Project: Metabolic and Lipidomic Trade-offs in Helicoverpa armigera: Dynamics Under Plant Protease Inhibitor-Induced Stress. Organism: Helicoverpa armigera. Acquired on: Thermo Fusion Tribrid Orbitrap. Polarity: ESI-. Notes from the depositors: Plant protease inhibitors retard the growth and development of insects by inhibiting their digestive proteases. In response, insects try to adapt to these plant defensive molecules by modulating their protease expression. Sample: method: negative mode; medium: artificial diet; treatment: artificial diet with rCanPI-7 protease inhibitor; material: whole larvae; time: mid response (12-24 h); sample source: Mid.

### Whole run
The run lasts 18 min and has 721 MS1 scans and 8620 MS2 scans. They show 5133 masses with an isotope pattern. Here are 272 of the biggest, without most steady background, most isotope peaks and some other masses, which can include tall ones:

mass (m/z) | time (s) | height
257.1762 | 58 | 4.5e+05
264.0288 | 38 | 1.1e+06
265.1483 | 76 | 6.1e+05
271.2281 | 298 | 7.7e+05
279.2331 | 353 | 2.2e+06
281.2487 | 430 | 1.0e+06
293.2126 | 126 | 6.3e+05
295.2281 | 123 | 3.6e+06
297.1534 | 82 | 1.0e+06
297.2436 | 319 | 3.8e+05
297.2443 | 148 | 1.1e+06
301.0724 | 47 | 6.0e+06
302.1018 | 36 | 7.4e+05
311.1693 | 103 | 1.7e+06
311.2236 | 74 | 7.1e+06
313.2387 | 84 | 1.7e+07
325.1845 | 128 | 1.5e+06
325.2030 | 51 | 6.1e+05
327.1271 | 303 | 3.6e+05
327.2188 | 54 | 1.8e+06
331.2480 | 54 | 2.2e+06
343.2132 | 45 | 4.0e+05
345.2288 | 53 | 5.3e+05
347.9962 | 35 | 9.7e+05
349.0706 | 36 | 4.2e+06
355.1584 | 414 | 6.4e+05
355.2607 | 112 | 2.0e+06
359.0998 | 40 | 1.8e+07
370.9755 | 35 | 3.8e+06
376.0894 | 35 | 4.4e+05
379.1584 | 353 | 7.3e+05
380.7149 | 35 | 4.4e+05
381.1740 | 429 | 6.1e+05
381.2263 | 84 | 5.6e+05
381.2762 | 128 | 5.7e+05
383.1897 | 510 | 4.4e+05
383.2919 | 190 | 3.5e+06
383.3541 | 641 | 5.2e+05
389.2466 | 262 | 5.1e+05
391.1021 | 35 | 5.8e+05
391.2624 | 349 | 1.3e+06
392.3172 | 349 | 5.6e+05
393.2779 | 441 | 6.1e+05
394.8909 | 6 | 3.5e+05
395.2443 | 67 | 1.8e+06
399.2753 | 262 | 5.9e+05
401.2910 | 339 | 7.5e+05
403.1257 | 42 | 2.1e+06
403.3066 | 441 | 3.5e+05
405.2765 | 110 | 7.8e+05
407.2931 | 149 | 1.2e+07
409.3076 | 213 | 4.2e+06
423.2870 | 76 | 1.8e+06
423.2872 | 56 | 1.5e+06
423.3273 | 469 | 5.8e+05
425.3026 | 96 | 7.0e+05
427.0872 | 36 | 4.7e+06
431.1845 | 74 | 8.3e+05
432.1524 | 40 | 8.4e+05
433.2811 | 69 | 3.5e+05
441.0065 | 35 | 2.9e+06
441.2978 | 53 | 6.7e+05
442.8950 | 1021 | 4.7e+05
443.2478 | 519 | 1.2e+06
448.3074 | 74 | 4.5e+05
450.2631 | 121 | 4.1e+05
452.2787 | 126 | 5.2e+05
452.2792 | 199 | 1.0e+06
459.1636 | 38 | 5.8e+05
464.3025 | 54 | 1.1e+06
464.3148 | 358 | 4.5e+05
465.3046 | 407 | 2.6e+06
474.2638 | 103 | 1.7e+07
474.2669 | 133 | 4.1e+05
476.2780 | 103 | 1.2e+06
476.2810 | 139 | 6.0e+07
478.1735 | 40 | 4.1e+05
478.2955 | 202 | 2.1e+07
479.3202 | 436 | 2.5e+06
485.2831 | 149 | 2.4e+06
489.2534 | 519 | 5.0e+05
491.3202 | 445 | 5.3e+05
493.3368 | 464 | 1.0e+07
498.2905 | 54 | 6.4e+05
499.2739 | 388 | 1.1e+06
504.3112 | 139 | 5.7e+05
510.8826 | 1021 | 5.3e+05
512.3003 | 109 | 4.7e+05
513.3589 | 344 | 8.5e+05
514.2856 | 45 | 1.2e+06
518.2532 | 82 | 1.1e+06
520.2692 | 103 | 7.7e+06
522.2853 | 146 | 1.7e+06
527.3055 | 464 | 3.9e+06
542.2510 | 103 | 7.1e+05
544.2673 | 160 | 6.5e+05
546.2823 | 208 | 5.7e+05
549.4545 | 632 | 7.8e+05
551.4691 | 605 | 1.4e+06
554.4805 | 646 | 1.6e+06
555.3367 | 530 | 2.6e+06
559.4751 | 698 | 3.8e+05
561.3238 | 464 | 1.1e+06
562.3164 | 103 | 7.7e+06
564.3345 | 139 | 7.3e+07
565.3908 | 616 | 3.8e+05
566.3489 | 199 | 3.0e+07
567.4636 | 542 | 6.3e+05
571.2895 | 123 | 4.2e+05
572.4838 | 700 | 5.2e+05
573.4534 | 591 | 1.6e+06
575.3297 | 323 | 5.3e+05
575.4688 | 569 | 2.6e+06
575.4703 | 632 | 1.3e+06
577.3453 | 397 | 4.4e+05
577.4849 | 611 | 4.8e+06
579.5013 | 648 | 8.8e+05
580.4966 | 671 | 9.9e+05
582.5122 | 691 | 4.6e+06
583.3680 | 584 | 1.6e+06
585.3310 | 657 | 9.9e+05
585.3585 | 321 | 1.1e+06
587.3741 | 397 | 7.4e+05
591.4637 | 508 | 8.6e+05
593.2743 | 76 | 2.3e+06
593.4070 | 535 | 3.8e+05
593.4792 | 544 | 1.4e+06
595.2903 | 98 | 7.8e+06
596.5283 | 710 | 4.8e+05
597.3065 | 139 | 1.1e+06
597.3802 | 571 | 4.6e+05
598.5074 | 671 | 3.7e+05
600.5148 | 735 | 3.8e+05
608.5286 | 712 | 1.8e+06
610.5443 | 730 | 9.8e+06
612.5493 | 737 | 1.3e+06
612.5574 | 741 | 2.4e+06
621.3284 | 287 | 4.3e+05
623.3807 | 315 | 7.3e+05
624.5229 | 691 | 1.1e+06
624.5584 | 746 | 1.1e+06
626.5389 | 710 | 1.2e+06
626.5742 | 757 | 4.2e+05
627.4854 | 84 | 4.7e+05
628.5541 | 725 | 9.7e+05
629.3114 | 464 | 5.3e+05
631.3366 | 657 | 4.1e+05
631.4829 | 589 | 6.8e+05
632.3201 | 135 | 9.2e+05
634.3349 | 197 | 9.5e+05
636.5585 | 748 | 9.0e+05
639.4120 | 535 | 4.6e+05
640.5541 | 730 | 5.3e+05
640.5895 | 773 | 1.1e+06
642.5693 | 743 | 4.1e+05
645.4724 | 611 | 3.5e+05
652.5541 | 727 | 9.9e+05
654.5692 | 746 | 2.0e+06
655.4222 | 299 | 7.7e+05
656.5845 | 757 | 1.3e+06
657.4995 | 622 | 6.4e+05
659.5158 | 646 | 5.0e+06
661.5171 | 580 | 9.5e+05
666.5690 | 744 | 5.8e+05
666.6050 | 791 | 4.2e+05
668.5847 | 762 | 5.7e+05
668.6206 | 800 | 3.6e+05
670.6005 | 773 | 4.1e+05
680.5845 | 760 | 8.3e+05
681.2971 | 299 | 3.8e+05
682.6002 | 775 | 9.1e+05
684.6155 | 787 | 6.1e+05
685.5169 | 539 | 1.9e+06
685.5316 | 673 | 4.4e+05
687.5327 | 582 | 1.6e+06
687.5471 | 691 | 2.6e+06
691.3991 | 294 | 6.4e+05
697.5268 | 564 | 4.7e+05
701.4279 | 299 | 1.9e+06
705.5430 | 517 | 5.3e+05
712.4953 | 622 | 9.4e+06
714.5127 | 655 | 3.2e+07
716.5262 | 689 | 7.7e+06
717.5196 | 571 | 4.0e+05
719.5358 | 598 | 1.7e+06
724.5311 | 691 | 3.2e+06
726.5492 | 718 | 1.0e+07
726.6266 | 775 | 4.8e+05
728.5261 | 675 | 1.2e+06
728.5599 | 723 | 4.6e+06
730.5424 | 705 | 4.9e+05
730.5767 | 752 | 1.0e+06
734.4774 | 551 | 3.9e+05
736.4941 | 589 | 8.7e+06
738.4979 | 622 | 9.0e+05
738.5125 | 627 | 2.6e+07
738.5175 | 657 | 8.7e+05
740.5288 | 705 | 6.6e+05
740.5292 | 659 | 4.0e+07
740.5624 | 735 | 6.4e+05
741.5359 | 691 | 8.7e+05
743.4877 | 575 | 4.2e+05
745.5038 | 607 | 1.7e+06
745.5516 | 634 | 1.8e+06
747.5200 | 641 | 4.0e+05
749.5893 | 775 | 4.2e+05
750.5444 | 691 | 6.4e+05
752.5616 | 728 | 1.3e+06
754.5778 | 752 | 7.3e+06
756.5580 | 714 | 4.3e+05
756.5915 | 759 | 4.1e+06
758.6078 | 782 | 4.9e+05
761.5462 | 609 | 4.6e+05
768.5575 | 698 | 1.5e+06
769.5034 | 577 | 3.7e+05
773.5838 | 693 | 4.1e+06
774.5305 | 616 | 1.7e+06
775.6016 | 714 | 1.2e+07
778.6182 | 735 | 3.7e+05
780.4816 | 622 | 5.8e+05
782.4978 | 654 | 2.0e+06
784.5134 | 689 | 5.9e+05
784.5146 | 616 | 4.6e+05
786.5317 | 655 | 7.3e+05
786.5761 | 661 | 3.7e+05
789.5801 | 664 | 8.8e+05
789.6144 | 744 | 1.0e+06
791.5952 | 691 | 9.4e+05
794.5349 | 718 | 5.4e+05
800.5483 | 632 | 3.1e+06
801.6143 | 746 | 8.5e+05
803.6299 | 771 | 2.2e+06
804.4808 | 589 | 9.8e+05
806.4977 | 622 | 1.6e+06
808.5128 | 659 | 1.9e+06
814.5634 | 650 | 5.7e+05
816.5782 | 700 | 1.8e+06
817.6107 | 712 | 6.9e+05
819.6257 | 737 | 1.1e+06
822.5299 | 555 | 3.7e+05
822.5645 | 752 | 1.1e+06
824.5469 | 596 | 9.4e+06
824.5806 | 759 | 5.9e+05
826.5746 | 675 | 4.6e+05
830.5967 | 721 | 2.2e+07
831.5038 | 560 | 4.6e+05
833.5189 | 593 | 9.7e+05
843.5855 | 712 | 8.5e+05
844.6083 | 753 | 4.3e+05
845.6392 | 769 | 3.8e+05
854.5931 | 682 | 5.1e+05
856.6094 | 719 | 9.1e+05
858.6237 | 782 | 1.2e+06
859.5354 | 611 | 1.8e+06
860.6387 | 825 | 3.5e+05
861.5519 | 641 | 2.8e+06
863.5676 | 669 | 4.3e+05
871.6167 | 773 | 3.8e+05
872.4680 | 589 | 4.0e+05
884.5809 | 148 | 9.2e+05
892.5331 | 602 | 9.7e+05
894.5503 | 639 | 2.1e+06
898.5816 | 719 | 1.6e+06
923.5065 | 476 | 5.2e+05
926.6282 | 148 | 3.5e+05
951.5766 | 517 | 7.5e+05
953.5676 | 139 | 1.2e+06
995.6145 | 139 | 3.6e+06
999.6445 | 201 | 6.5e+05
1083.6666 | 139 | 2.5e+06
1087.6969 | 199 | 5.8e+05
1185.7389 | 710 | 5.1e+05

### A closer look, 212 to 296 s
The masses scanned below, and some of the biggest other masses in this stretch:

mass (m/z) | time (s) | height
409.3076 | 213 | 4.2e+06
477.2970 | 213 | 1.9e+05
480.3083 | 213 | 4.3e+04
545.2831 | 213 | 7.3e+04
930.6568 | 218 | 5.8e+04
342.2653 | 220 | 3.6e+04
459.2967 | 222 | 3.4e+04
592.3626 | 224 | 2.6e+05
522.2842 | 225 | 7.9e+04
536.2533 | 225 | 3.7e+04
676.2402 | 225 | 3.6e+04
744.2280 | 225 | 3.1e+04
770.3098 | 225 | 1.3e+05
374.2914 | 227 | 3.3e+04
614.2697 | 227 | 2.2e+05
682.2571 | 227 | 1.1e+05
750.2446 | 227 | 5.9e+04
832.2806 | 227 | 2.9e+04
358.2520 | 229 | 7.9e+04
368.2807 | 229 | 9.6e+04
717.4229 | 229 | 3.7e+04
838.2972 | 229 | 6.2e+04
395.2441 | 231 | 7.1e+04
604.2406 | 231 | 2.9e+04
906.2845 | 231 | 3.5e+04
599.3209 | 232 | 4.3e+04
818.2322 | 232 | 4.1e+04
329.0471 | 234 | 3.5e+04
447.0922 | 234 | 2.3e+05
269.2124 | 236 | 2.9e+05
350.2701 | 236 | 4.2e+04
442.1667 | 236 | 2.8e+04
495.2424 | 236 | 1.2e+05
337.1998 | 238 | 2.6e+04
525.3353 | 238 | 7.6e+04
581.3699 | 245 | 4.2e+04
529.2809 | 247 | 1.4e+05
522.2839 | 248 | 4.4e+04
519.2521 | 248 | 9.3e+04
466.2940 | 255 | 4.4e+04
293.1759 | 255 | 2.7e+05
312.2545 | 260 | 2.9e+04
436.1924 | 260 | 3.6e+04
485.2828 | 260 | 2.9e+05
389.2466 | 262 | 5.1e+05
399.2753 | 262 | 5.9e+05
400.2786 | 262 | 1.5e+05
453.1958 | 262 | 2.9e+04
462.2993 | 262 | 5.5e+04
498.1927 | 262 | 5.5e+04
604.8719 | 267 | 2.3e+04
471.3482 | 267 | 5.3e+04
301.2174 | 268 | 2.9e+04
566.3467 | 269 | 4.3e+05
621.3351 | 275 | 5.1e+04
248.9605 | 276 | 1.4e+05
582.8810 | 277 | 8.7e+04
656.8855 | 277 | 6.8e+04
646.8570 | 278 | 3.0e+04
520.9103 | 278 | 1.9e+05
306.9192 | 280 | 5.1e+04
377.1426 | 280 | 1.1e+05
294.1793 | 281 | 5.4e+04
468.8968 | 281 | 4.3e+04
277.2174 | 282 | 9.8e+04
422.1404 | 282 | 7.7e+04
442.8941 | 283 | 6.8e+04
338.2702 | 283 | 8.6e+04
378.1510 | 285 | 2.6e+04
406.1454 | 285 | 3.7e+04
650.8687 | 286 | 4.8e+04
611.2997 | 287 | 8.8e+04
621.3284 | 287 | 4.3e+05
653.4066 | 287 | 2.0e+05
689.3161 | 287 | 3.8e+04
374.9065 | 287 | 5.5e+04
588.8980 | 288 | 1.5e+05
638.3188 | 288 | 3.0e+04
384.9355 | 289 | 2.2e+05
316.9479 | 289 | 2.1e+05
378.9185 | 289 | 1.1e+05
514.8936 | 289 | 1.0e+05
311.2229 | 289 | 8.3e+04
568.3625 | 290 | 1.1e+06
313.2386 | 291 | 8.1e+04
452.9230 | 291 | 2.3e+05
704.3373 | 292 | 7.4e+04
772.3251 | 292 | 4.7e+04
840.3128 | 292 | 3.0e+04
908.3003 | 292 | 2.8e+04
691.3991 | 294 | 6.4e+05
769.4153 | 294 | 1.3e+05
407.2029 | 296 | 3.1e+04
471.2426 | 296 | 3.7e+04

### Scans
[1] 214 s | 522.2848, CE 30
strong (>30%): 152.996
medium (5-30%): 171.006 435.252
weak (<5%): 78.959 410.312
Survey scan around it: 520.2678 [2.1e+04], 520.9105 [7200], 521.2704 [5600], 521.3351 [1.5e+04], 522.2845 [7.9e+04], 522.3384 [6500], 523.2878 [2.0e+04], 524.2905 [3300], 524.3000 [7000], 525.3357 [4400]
Composition C24H45NO9P-; not identified further. Class: Glycerophospholipids.
Peaks:
- 78.959: O3P-
- 152.996: C3H6O5P-
- 171.006: C3H8O6P-
- 435.252: C21H40O7P- (C3H5NO2 lost)

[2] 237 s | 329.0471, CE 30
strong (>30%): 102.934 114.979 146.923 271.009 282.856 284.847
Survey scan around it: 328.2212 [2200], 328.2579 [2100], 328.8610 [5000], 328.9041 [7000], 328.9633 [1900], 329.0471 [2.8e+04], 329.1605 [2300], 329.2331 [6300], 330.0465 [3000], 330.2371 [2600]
Likely inorganic or metal-containing ion.

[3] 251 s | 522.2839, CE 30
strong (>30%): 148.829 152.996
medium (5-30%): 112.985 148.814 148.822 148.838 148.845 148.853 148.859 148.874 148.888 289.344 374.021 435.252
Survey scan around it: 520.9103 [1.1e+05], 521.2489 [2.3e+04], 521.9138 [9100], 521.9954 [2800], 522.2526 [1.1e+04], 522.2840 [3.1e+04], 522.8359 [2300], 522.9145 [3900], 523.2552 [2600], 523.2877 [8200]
Composition C24H45NO9P-; not identified further. Some main peaks are unassigned, so the spectrum may be mixed.

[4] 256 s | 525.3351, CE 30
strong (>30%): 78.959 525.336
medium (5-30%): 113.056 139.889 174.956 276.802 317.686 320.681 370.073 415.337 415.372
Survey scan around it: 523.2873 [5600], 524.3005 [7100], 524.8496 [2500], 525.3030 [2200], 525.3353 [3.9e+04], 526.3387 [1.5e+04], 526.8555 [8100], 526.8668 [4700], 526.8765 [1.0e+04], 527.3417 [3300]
Formula candidates: C29H50O6P- 0.33.

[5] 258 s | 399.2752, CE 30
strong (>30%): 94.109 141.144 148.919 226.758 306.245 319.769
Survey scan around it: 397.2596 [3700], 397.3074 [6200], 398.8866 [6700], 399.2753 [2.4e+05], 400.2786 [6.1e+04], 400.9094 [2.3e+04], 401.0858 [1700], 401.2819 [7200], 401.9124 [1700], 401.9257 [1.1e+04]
Tentative composition C22H39O6-. Some main peaks are unassigned, so the spectrum may be mixed.

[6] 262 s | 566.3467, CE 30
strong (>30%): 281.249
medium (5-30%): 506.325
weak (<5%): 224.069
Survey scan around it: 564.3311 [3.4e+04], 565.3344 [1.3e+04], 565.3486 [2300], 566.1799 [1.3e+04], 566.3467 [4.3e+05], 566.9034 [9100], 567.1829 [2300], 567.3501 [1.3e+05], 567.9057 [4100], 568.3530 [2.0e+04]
Lipid: LPC 18:1 (C26H52NO7P, [M+HCOO]-).
Peaks:
- 281.249: C18H33O2-
- 506.325: C25H49NO7P- (C2H4O2 lost)

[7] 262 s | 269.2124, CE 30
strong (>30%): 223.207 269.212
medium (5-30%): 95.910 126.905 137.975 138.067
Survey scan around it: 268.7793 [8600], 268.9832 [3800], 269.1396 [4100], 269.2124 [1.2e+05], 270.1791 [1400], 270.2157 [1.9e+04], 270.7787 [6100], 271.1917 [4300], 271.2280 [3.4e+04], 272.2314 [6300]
Composition C16H29O3-; not identified further.
Peaks:
- 223.207: C15H27O- (CH2O2 lost)
- 269.212: C16H29O3- precursor

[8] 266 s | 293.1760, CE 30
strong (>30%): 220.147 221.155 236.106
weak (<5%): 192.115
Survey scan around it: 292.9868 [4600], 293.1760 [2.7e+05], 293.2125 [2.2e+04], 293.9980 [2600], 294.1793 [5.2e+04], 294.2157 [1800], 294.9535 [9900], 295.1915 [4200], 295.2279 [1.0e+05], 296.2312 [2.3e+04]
Formula only (level 4): ion C17H25O4-; adduct uncertain.
Peaks:
- 220.147: C14H20O2-•
- 221.155: C14H21O2- (C3H4O2 lost)
- 236.106: C13H16O4-•

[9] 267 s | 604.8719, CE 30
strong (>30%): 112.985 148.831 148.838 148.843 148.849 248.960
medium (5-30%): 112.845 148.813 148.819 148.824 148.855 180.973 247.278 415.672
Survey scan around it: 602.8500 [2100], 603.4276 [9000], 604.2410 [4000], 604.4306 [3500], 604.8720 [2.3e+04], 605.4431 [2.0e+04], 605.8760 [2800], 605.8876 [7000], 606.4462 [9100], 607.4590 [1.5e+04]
Likely inorganic or metal-containing ion. The spectrum may be mixed.

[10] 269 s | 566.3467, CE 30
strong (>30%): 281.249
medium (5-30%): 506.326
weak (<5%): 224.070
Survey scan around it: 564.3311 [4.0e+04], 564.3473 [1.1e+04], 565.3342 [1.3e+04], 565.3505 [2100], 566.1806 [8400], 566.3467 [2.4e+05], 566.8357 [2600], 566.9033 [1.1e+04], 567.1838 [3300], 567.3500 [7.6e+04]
LPC 18:1, C26H52NO7P, [M+HCOO]-; lysophosphatidylcholine by its class-specific fragments.
Peaks:
- 224.070: C7H15NO5P-
- 281.249: C18H33O2-
- 506.326: C25H49NO7P- (C2H4O2 lost)

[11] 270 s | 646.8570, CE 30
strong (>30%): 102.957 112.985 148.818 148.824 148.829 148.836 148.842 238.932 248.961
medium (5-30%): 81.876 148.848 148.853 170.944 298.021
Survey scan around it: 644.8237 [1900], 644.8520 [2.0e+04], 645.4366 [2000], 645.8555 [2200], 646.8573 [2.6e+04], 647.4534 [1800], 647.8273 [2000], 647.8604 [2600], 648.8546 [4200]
Likely inorganic or metal-containing ion.

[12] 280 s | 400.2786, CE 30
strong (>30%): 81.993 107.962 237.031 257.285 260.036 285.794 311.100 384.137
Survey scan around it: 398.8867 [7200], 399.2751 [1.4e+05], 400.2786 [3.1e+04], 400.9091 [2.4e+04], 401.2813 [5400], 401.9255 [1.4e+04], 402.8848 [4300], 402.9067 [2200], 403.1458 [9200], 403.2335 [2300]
Tentative composition C22H39O6-. What was isolated is the M+1 isotope of that ion.

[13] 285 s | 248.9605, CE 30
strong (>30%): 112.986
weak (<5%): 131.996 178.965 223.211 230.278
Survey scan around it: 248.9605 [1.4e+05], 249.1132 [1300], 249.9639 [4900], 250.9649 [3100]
Likely inorganic or metal-containing ion.

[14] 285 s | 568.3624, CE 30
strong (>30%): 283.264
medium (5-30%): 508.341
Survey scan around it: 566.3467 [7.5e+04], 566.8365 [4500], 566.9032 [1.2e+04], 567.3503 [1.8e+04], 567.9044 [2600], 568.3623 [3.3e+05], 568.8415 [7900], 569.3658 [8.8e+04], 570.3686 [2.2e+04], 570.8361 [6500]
Likely the lipid LPC 18:0 (C26H54NO7P, [M+HCOO]-).
Peaks:
- 283.264: C18H35O2-
- 508.341: C25H51NO7P- (C2H4O2 lost)

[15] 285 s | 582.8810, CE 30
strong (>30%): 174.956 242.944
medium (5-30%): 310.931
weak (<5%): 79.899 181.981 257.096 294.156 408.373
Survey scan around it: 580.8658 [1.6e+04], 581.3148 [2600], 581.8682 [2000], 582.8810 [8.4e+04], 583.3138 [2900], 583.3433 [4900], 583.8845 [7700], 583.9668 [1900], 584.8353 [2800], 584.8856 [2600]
Likely inorganic or metal-containing ion.

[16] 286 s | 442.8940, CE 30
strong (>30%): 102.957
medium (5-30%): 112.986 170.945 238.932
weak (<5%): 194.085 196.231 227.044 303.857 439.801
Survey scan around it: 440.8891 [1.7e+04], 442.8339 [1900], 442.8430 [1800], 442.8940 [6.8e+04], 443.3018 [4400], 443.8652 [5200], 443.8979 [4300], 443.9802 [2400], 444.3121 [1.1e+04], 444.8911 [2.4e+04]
Likely inorganic or metal-containing ion.

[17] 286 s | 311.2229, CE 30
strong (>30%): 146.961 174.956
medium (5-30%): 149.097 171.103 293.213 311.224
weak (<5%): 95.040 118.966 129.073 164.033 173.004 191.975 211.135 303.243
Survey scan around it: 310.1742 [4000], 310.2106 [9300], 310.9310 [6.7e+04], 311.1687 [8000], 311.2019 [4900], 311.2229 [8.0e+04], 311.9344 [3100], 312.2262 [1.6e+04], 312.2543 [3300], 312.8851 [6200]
Tentative composition C18H31O4-. Some main peaks are unassigned, so the spectrum may be mixed. The spectrum may be mixed.

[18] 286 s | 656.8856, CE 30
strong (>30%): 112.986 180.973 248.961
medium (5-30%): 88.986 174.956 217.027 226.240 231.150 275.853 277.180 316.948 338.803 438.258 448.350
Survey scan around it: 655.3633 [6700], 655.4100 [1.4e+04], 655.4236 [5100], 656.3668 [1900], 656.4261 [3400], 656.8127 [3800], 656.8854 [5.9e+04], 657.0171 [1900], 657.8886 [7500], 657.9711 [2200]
Likely inorganic or metal-containing ion.

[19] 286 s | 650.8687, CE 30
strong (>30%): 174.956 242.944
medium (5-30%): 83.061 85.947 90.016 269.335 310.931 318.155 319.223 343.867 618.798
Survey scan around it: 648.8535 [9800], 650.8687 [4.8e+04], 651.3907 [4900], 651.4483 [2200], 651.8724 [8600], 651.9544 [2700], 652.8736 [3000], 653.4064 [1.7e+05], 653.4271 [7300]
Likely inorganic or metal-containing ion. A better scan would help confirm this.

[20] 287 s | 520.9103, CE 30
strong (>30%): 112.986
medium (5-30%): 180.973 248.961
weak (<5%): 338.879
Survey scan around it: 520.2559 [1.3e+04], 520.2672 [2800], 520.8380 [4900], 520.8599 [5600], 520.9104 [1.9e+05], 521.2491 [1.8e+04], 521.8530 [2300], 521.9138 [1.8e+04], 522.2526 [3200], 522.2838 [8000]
Likely inorganic or metal-containing ion.

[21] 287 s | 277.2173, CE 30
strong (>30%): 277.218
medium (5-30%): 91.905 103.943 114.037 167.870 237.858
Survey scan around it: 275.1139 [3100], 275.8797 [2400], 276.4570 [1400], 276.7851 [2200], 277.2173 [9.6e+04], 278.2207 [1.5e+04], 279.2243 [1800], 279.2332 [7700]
Tentative composition C18H29O2-.

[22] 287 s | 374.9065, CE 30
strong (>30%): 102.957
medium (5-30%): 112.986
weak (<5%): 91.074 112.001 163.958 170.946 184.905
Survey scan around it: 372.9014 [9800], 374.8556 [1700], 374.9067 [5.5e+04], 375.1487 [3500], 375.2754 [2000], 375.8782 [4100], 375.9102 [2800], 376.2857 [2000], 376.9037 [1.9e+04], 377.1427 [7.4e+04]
Probably not a sample metabolite as such: salt cluster ion, C5H5O10ClNa5-.

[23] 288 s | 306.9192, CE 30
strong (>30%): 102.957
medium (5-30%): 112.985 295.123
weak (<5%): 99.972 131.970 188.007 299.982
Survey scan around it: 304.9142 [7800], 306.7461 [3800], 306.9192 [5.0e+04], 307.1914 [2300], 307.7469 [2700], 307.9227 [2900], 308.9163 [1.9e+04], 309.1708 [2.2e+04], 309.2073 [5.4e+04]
Likely inorganic or metal-containing ion.

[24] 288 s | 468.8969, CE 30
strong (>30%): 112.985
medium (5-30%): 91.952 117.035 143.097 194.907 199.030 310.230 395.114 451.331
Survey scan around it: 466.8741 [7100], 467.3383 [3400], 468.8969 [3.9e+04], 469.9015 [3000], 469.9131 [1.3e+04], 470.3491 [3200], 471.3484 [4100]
Likely inorganic or metal-containing ion. A better scan would help confirm this.

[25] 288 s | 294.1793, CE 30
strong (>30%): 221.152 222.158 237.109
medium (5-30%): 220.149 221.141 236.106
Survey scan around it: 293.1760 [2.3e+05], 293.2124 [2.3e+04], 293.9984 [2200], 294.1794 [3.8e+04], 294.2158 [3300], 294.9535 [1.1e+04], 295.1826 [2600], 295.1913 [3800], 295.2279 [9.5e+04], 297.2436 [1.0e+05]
Composition C17H25O4-; not identified further. What was isolated is the M+1 isotope of that ion.

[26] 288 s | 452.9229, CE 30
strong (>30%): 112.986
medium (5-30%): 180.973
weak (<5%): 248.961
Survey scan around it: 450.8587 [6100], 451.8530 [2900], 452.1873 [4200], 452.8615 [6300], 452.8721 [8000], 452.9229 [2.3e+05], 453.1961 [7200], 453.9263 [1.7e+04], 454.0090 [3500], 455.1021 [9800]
Likely inorganic or metal-containing ion.

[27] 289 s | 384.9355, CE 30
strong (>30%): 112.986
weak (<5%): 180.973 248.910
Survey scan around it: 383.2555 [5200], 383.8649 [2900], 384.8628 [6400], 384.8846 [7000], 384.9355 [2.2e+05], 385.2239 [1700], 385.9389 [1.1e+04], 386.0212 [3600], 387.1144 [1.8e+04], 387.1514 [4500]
Probably not a sample metabolite as such: salt cluster ion, C6O6F9Na2-.

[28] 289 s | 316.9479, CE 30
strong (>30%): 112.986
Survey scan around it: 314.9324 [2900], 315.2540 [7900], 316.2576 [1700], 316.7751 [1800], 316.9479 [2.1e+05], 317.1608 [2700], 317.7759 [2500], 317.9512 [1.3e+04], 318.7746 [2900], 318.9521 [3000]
Likely inorganic or metal-containing ion. A better scan would help confirm this.

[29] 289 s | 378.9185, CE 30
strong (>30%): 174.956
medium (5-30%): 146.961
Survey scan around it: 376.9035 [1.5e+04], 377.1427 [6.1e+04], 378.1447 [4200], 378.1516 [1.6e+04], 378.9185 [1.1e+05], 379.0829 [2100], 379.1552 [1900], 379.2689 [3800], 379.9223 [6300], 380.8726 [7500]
Likely inorganic or metal-containing ion. A better scan would help confirm this.

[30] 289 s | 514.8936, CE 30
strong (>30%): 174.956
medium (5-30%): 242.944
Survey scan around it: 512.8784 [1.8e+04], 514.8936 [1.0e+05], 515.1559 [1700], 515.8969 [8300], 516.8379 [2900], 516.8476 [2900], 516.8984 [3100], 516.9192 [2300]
Likely inorganic or metal-containing ion.

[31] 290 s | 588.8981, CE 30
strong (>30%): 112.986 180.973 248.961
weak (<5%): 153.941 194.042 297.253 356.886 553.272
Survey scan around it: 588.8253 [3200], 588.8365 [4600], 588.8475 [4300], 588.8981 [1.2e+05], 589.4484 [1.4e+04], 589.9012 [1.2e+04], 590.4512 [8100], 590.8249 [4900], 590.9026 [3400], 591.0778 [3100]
Likely inorganic or metal-containing ion.

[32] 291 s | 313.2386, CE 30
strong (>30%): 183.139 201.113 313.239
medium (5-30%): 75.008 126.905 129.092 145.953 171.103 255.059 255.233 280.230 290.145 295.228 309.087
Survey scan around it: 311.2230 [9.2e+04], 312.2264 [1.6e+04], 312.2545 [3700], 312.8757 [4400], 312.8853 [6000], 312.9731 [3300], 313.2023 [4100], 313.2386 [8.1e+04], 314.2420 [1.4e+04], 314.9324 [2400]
Likely the lipid FA 18:1;O2 (C18H34O4, [M-H]-).
Peaks:
- 75.008: C2H3O3-
- 129.092: C7H13O2- (C11H20O2 lost)
- 171.103: C9H15O3- (C9H18O lost)
- 183.139: C11H19O2- (C7H14O2 lost)
- 201.113: C10H17O4- (C8H16 lost)
- 255.233: C16H31O2- (C2H2O2 lost)
- 295.228: C18H31O3- (H2O lost)
- 313.239: C18H33O4- precursor

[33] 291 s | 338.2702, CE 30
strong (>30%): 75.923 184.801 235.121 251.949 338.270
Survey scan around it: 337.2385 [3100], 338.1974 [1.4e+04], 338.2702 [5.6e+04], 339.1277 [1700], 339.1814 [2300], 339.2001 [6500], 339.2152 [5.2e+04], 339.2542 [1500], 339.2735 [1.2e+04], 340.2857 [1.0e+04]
Tentative composition C20H36NO3-. Some main peaks are unassigned, so the spectrum may be mixed.

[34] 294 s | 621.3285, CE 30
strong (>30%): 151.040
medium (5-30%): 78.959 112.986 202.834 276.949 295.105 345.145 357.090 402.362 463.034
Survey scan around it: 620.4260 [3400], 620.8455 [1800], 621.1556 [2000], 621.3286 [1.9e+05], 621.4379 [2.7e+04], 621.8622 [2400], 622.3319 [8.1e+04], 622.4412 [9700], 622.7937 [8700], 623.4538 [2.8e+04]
Tentative composition C33H49O11-. A better scan would help confirm this.
Peaks:
- 151.040: C8H7O3-

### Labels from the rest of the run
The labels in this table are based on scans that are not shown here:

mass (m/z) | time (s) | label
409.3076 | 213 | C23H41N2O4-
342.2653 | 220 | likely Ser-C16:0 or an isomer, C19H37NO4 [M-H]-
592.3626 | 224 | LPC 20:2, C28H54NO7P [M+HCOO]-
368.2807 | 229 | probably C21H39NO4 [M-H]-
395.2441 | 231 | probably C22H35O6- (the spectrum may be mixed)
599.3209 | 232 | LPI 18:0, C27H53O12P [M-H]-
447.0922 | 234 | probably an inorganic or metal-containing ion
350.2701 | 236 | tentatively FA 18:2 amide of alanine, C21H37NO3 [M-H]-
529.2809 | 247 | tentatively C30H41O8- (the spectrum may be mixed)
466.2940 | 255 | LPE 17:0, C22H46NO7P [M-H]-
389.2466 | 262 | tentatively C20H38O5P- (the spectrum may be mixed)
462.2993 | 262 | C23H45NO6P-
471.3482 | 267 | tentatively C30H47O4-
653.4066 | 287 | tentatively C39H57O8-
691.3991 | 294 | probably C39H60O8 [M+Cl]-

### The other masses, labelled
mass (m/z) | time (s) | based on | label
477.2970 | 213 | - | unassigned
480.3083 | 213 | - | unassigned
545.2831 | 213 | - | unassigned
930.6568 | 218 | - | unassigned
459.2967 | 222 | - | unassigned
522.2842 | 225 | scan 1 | C24H45NO9P-
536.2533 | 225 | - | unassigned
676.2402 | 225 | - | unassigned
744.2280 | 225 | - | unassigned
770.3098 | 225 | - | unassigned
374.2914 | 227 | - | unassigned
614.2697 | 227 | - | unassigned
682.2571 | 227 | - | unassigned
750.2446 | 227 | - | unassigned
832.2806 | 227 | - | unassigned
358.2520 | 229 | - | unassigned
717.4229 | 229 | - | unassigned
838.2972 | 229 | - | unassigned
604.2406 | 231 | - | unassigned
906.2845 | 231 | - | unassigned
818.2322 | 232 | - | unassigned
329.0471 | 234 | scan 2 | probably an inorganic or metal-containing ion
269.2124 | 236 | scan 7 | C16H29O3-
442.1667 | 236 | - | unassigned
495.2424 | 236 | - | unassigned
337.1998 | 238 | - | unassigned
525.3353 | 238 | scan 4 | unassigned
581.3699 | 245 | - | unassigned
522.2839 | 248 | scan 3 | probably C24H45NO9P- (the spectrum may be mixed)
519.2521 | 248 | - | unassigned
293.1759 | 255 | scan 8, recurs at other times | C17H25O4- (perhaps background, or a peak's tail)
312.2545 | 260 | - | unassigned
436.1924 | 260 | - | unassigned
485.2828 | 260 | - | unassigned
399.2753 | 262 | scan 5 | tentatively C22H39O6- (the spectrum may be mixed)
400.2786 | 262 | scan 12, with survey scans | probably an isotope peak of 399.2753
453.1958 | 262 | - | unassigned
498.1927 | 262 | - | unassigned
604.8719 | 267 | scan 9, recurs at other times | probably an inorganic or metal-containing ion (perhaps background, or a peak's tail)
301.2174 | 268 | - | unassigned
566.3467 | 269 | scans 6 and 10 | LPC 18:1, C26H52NO7P [M+HCOO]-
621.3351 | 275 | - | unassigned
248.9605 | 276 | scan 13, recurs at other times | probably an inorganic or metal-containing ion (perhaps background, or a peak's tail)
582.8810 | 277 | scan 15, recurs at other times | probably an inorganic or metal-containing ion (perhaps background, or a peak's tail)
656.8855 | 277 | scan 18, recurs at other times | probably an inorganic or metal-containing ion (perhaps background, or a peak's tail)
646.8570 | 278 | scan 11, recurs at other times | probably an inorganic or metal-containing ion (perhaps background, or a peak's tail)
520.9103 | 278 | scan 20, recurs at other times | probably an inorganic or metal-containing ion (perhaps background, or a peak's tail)
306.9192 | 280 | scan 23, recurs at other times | probably an inorganic or metal-containing ion (perhaps background, or a peak's tail)
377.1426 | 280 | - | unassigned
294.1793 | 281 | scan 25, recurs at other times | perhaps an isotope peak of C17H25O4- (perhaps background, or a peak's tail)
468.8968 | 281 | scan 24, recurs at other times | probably an inorganic or metal-containing ion (perhaps background, or a peak's tail)
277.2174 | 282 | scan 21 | tentatively C18H29O2-
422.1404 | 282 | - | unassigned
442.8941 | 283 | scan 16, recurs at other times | probably an inorganic or metal-containing ion (perhaps background, or a peak's tail)
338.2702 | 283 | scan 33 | tentatively C20H36NO3- (the spectrum may be mixed)
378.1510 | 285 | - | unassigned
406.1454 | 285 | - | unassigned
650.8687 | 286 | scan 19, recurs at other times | probably an inorganic or metal-containing ion (perhaps background, or a peak's tail)
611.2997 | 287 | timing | probably [M+Cl]- of the molecule that gives 621.3284 (tentatively C32H48O9)
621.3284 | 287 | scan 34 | tentatively C33H49O11-, which with 611.2997, 638.3188 and 689.3161 fits [M+HCOO]- of C32H48O9
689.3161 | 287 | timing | probably [M+HCOO+HCOONa]- of the molecule that gives 621.3284 (tentatively C32H48O9)
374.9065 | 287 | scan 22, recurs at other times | probably a salt cluster ion (perhaps background, or a peak's tail)
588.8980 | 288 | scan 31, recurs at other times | probably an inorganic or metal-containing ion (perhaps background, or a peak's tail)
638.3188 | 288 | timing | probably [M+NO3]- of the molecule that gives 621.3284 (tentatively C32H48O9)
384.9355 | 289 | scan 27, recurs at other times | probably a salt cluster ion (perhaps background, or a peak's tail)
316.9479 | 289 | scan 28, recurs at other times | probably an inorganic or metal-containing ion (perhaps background, or a peak's tail)
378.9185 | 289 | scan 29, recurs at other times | probably an inorganic or metal-containing ion (perhaps background, or a peak's tail)
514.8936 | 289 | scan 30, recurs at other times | probably an inorganic or metal-containing ion (perhaps background, or a peak's tail)
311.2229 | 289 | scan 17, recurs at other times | tentatively C18H31O4- (the spectrum may be mixed) (perhaps background, or a peak's tail)
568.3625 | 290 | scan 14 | likely LPC 18:0, C26H54NO7P [M+HCOO]-
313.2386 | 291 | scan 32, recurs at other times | likely FA 18:1;O2, C18H34O4 [M-H]- (perhaps background, or a peak's tail)
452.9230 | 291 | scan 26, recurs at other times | probably an inorganic or metal-containing ion (perhaps background, or a peak's tail)
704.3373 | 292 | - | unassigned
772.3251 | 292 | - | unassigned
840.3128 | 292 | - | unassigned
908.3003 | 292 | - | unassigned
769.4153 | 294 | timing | probably [M+CF3COO]- of the molecule that gives 691.3991 (C39H60O8)
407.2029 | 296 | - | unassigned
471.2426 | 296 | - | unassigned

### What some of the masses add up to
- At 287 s, 4 masses probably come from one molecule, C32H48O9: 621.3284 [M+HCOO]-, 611.2997 [M+Cl]-, 638.3188 [M+NO3]- and 689.3161 [M+HCOO+HCOONa]-.
- At 294 s, 2 masses probably come from one molecule, C39H60O8: 691.3991 [M+Cl]- and 769.4153 [M+CF3COO]-.